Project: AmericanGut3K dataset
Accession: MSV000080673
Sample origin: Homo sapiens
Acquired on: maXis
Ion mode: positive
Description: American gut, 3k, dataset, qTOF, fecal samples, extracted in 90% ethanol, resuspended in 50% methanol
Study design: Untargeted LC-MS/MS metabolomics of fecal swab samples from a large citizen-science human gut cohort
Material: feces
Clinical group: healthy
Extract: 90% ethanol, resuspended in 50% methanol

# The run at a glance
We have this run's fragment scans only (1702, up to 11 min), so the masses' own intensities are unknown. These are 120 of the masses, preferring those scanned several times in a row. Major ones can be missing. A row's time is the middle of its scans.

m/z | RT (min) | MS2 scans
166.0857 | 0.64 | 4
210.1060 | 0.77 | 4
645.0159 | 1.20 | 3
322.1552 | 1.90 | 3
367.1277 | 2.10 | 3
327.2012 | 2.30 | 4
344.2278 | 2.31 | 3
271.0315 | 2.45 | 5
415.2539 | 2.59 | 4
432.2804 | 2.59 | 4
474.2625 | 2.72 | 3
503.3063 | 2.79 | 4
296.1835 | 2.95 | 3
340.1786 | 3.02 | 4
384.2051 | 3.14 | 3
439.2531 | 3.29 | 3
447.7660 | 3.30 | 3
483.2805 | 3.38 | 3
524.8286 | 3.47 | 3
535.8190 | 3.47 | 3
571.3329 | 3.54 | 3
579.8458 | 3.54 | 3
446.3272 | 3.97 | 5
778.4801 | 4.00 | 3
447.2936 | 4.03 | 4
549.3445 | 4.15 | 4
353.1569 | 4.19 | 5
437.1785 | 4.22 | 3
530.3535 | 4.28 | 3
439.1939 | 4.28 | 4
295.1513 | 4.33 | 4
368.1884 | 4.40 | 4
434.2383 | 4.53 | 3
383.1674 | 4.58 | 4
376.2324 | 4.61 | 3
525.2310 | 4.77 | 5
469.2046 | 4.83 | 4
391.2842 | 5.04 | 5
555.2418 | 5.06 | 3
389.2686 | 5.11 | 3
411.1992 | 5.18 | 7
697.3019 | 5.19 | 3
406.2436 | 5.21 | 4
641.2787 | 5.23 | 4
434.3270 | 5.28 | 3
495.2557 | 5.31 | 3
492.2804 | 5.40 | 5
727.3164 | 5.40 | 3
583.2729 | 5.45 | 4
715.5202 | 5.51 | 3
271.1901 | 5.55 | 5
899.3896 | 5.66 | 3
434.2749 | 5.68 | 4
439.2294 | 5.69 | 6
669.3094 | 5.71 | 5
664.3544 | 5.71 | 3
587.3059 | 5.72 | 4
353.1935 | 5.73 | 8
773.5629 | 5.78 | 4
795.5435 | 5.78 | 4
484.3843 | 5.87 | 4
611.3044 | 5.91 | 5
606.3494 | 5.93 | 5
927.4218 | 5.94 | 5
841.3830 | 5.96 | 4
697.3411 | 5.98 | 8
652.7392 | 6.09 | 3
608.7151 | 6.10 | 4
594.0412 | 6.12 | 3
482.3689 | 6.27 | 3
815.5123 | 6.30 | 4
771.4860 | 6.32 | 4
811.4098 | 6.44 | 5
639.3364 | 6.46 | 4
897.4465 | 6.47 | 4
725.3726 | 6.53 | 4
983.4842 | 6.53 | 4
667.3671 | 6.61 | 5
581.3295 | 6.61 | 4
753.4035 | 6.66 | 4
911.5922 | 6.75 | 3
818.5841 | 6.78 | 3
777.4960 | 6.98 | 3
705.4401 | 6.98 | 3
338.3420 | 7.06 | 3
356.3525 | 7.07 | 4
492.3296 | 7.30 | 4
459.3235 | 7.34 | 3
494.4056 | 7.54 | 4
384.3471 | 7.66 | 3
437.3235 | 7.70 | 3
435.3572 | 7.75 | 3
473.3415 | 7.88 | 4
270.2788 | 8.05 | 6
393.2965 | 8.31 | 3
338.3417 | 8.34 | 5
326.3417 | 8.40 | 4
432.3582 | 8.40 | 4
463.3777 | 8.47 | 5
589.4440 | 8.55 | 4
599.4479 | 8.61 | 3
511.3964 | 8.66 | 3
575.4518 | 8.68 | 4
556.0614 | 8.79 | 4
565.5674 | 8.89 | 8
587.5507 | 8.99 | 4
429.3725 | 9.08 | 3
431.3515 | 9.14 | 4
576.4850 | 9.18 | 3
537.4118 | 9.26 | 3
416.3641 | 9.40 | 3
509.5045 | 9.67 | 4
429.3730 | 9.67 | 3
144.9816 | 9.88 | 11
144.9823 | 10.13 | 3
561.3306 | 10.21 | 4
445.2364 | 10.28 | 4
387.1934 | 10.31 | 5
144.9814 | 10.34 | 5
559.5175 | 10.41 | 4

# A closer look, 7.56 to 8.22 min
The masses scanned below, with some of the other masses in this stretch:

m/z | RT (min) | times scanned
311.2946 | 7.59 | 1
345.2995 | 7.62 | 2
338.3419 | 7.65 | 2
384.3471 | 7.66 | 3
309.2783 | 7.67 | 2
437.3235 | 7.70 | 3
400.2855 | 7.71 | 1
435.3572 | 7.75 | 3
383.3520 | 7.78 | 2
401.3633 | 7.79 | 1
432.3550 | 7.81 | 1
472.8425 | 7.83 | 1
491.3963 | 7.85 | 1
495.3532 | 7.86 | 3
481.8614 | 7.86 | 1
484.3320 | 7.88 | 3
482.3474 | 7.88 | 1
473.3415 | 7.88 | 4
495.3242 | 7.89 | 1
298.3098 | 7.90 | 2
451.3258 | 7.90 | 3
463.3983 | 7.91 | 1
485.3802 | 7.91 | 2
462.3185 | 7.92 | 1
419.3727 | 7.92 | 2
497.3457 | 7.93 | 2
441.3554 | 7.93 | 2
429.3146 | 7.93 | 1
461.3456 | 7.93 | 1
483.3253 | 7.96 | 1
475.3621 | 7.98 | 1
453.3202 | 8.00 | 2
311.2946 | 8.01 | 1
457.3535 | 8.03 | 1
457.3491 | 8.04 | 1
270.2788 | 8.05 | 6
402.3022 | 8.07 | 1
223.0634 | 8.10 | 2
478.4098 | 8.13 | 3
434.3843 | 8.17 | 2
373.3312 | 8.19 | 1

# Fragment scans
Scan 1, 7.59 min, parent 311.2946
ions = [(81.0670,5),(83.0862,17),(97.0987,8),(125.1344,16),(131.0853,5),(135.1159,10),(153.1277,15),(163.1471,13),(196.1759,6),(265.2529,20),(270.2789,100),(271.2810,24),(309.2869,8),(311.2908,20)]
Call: Ion C20H39O2+, likely [M+H]+ of C20H38O2; structure open. Some main peaks are unassigned, so the spectrum may be mixed.

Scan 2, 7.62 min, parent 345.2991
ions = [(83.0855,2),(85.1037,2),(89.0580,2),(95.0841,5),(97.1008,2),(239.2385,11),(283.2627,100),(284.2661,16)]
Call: [M+H]+ of C20H40O4; a weak lead is 2-(2-hydroxyethoxy)ethyl hexadecanoate, CCCCCCCCCCCCCCCC(=O)OCCOCCO or something close to it. A better scan would help confirm this.
Annotated peaks: 283.2627 C18H35O2+

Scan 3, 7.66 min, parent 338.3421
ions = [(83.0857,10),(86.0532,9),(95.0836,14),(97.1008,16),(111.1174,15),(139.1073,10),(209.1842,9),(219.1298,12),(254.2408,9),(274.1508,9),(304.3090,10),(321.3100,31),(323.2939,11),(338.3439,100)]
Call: Low-mass fragments fit 111.1174 C8H15+, 97.1008 C7H13+, 83.0857 C6H11+.

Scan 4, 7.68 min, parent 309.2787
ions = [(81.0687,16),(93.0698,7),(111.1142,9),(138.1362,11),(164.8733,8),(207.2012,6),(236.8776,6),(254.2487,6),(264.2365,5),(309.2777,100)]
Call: Ion C20H37O2+, likely [M+H]+ of C20H36O2; structure open.

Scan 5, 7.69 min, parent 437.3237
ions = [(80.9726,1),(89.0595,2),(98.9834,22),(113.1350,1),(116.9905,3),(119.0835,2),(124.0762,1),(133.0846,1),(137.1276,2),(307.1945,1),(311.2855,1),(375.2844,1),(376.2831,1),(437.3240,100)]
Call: Ion formula probably C24H46NaO5+. This ion alone may not settle the call.
Annotated peaks: 437.3240 C24H46NaO5+ precursor | 375.2844 C22H40NaO3+

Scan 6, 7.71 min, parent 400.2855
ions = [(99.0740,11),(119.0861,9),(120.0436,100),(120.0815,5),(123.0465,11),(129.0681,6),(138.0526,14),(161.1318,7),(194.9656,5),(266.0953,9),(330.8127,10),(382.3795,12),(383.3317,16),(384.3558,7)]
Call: Ion formula probably C25H38NO3+.
Annotated peaks: 161.1318 C12H17+ | 120.0815 C8H10N+ | 120.0436 C7H6NO+ | 119.0861 C9H11+

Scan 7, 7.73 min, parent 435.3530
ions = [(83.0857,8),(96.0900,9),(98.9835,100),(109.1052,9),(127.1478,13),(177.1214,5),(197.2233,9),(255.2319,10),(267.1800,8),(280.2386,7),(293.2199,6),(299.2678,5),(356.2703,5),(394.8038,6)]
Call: Ion formula probably C24H48N2NaO3+. A better scan would help confirm this.
Candidates for C24H48N2O3 [M+Na]+, with the chance of each: 2-amino-6-(octadecanoylamino)hexanoic acid, CCCCCCCCCCCCCCCCCC(=O)NCCCCC(N)C(=O)O (23%) | not listed (77%)
Annotated peaks: 299.2678 C17H35N2O2+ | 293.2199 C15H30N2NaO2+ | 255.2319 C16H31O2+ | 127.1478 C9H19+ | 83.0857 C6H11+

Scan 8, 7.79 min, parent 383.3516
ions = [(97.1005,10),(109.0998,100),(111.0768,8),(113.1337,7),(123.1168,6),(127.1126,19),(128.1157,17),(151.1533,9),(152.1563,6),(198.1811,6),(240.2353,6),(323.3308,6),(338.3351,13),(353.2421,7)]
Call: Ion formula probably C24H47O3+. A better scan would help confirm this.

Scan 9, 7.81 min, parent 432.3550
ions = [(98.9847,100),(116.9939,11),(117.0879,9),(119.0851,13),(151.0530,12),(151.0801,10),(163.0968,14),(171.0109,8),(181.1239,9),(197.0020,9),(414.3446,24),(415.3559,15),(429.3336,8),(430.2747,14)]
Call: Ion formula probably C26H46N3O2+. A better scan would help confirm this. Some main peaks are unassigned, so the spectrum may be mixed.

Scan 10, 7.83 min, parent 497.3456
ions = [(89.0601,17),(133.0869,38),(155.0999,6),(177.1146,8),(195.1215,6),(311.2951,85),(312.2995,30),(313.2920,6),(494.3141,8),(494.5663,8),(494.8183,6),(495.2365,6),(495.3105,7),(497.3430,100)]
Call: Ion formula probably C28H49O7+. A better scan would help confirm this.
Annotated peaks: 497.3430 C28H49O7+ precursor | 311.2951 C20H39O2+ | 195.1215 C8H19O5+

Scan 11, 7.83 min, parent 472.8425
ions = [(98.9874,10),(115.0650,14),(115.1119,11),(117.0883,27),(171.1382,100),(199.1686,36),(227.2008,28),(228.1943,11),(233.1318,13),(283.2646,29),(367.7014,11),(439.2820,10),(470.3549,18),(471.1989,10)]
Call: Low-mass fragments fit 171.1382 C10H19O2+, 115.1119 C7H15O+.

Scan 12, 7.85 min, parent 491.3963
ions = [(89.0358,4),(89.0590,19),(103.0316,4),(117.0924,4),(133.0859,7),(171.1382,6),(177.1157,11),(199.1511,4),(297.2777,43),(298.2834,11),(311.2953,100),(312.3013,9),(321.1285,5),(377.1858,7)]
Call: Ion C27H55O7+, likely [M+H]+ of C27H54O7; structure open. A better scan would help confirm this.
Candidates for C27H54O7 [M+H]+, with the chance of each: CCCCCCCCCCCCCCCCC(=O)OCCOCCOCCOCCOCCO (in silico) (15%) | not listed (85%)
Annotated peaks: 311.2953 C20H39O2+ | 297.2777 C19H37O2+ | 171.1382 C10H19O2+

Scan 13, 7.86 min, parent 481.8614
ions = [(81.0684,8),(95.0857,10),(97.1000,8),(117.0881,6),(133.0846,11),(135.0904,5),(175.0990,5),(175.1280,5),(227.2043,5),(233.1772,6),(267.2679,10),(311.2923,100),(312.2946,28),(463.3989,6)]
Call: Low-mass fragments fit 97.1000 C7H13+, 95.0857 C7H11+.

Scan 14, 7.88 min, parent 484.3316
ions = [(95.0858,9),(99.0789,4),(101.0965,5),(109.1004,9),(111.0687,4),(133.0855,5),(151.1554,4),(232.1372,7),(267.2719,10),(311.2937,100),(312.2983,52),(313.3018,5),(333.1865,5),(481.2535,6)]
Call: Low-mass fragments fit 109.1004 C8H13+, 101.0965 C6H13O+, 95.0858 C7H11+.

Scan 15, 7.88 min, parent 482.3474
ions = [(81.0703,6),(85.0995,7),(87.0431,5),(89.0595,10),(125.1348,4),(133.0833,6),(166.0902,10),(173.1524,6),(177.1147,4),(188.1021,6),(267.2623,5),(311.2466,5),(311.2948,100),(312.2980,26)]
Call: Low-mass fragments fit 89.0595 C4H9O2+, 81.0703 C6H9+.

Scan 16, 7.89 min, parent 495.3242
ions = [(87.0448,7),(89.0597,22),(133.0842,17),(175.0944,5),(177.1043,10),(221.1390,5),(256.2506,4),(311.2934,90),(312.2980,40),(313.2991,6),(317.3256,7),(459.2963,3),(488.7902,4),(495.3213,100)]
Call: Low-mass fragments fit 89.0597 C4H9O2+, 87.0448 C4H7O2+.

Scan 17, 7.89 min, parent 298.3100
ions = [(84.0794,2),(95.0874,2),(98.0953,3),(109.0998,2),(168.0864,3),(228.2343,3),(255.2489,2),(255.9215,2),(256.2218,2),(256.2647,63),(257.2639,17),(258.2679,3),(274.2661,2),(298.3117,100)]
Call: Ion formula C19H40NO+; adduct and structure open. A better scan would help confirm this.

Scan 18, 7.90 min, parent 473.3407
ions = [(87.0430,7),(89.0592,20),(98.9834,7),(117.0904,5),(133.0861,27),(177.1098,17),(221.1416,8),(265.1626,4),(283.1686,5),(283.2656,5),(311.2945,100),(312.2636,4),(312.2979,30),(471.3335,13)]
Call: Low-mass fragments fit 89.0592 C4H9O2+, 87.0430 C4H7O2+.

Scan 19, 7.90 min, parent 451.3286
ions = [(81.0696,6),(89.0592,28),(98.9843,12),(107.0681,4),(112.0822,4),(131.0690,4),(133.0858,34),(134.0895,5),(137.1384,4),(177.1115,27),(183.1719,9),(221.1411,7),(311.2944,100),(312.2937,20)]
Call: Low-mass fragments fit 89.0592 C4H9O2+, 81.0696 C6H9+.

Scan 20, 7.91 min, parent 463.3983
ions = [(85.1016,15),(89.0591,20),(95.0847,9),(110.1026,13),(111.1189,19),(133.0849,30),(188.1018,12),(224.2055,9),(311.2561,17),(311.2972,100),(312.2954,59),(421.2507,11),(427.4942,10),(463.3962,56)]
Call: Ion formula C26H55O6+; adduct and structure open. A better scan would help confirm this. Some main peaks are unassigned, so the spectrum may be mixed.

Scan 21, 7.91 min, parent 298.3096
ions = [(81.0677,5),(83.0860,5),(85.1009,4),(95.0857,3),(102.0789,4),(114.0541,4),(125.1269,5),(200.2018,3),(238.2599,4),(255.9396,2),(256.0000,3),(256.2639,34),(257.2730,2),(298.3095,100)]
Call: Ion C19H40NO+, likely [M+H]+ of C19H39NO; structure open.
Candidates for C19H39NO [M+H]+, with the chance of each: 2-hexyl-N-propan-2-yldecanamide, CCCCCCCCC(CCCCCC)C(=O)NC(C)C (17%) | Hexadecanoic acid propylamide, CCCCCCCCCCCCCCCC(=O)NCCC (11%) | 2-heptyl-N-propan-2-ylnonanamide, CCCCCCCC(CCCCCCC)C(=O)NC(C)C (9%) | not listed (63%)
Annotated peaks: 298.3095 C19H40NO+ precursor | 256.2639 C16H34NO+ | 95.0857 C7H11+ | 85.1009 C6H13+ | 83.0860 C6H11+

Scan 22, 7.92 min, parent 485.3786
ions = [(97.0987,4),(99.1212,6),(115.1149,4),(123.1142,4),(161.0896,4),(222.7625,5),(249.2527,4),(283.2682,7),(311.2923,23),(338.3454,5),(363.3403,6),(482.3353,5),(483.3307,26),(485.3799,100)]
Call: Ion formula probably C26H54NaO6+. This ion alone may not settle the call.

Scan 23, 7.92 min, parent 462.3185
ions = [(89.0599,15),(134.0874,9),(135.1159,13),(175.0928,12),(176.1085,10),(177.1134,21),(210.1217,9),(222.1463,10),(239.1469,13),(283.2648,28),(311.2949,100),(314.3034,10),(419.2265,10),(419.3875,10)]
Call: Ion formula probably C27H44NO5+. A better scan would help confirm this.
Annotated peaks: 314.3034 C19H40NO2+ | 311.2949 C20H39O2+ | 135.1159 C10H15+

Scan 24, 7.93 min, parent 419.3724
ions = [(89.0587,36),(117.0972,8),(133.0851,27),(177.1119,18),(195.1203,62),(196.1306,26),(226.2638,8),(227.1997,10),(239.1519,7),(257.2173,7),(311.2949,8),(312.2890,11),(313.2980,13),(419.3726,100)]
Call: Ion formula probably C24H51O5+.

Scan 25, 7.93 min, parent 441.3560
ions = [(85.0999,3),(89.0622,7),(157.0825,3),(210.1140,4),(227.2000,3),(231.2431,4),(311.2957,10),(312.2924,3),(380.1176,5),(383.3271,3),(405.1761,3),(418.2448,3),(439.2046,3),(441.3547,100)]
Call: Ion formula probably C26H49O5+. A better scan would help confirm this.

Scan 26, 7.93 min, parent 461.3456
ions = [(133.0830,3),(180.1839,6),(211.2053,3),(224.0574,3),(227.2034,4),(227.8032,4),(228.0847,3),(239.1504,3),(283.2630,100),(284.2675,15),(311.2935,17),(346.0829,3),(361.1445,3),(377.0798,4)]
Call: Ion formula probably C25H49O7+. A better scan would help confirm this.
Annotated peaks: 311.2935 C20H39O2+ | 283.2630 C18H35O2+

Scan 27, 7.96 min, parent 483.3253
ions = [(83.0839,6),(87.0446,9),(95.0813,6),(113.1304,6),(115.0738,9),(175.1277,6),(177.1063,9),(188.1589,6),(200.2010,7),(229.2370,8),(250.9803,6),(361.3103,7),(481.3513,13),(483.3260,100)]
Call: Ion formula probably C26H47N2O4S+. This ion alone may not settle the call.

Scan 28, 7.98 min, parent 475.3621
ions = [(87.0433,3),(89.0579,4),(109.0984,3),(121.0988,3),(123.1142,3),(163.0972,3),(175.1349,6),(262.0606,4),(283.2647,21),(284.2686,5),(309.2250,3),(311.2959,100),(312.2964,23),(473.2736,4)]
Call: Ion formula probably C26H51O7+. A better scan would help confirm this.

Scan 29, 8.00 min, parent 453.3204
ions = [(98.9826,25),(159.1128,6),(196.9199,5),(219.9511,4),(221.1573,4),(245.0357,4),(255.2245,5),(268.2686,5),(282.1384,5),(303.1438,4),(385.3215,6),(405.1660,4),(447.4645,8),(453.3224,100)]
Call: Ion formula probably C26H45O6+. A better scan would help confirm this.

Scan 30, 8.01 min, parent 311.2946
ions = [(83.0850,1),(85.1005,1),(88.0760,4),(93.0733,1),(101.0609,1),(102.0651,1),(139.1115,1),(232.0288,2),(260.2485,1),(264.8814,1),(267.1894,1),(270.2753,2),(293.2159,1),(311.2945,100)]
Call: Ion formula probably C20H39O2+.

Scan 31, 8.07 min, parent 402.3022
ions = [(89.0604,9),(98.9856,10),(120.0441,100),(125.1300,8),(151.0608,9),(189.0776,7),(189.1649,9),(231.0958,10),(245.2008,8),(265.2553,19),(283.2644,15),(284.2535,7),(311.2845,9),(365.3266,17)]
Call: Low-mass fragments fit 89.0604 C4H9O2+. Formula candidates: C25H40NO3+, score 0.20.

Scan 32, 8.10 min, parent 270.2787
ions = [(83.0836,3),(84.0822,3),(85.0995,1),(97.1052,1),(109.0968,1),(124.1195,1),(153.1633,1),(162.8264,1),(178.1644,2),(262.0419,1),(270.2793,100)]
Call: Ion formula C17H36NO+; adduct and structure open. A better scan would help confirm this.

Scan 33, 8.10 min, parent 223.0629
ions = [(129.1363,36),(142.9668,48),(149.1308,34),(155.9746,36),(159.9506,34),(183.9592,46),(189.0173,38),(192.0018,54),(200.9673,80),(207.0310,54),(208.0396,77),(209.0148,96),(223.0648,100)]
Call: Ion formula probably C9H19S3+. A better scan would help confirm this. Some main peaks are unassigned, so the spectrum may be mixed.

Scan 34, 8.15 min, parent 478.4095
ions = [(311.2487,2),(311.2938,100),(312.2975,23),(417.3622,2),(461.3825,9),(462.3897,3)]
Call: Ion formula C26H56NO6+; adduct and structure open. Some main peaks are unassigned, so the spectrum may be mixed.

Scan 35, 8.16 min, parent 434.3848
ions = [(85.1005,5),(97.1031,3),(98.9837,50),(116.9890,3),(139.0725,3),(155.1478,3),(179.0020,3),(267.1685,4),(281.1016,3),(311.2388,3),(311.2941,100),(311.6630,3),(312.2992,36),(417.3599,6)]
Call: Ion formula C24H52NO5+; adduct and structure open. Some main peaks are unassigned, so the spectrum may be mixed.

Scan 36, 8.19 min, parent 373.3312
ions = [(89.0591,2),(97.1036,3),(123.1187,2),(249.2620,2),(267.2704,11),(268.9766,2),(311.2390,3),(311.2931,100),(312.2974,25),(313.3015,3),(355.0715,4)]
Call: Ion C22H45O4+, likely [M+H]+ of C22H44O4; structure open. A better scan would help confirm this.
Candidates for C22H44O4 [M+H]+, with the chance of each: 2-(2-hydroxyethoxy)ethyl octadecanoate, CCCCCCCCCCCCCCCCCC(=O)OCCOCCO (34%) | 2-(2-hydroxyethoxy)ethyl 16-methylheptadecanoate, CC(C)CCCCCCCCCCCCCCC(=O)OCCOCCO (8%) | 2-(2-hydroxyethoxy)ethyl 2-octyldecanoate, CCCCCCCCC(CCCCCCCC)C(=O)OCCOCCO (7%) | not listed (51%)
Annotated peaks: 311.2931 C20H39O2+

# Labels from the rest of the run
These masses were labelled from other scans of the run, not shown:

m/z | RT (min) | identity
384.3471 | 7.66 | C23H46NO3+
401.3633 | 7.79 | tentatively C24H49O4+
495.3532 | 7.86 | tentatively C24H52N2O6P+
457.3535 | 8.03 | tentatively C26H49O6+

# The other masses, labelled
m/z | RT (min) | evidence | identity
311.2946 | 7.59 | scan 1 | probably C20H38O2 [M+H]+ (the spectrum may be mixed)
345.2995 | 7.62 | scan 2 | tentatively 2-(2-hydroxyethoxy)ethyl hexadecanoate or an isomer, C20H40O4 [M+H]+, usually a lab contaminant
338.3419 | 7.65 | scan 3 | unknown
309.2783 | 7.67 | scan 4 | probably C20H36O2 [M+H]+
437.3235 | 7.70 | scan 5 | tentatively C24H46NaO5+
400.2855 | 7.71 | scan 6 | tentatively C25H38NO3+
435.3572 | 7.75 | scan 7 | tentatively C24H48N2NaO3+
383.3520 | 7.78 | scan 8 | tentatively C24H47O3+
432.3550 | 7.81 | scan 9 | tentatively C26H46N3O2+ (the spectrum may be mixed)
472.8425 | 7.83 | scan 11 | unknown
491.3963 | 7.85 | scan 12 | probably C27H54O7 [M+H]+
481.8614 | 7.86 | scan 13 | unknown
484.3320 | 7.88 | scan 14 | unknown
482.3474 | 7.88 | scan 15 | unknown
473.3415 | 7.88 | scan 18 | unknown
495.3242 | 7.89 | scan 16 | unknown
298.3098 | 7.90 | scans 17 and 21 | probably C19H39NO [M+H]+
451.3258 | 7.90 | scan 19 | unknown
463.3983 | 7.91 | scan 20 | probably C26H55O6+ (the spectrum may be mixed)
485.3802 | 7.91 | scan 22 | tentatively C26H54NaO6+
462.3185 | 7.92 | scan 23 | tentatively C27H44NO5+
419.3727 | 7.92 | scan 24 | tentatively C24H51O5+
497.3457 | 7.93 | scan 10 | tentatively C28H49O7+
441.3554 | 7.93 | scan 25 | tentatively C26H49O5+
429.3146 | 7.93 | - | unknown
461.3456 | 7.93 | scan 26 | tentatively C25H49O7+
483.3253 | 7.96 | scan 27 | tentatively C26H47N2O4S+
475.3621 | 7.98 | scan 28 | tentatively C26H51O7+
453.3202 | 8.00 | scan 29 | tentatively C26H45O6+
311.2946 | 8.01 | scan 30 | tentatively C20H39O2+
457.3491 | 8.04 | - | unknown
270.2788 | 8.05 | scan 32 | probably C17H36NO+
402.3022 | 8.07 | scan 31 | unknown
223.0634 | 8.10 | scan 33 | tentatively C9H19S3+ (the spectrum may be mixed)
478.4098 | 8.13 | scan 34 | probably C26H56NO6+ (the spectrum may be mixed)
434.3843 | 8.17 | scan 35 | probably C24H52NO5+ (the spectrum may be mixed)
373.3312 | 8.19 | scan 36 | probably C22H44O4 [M+H]+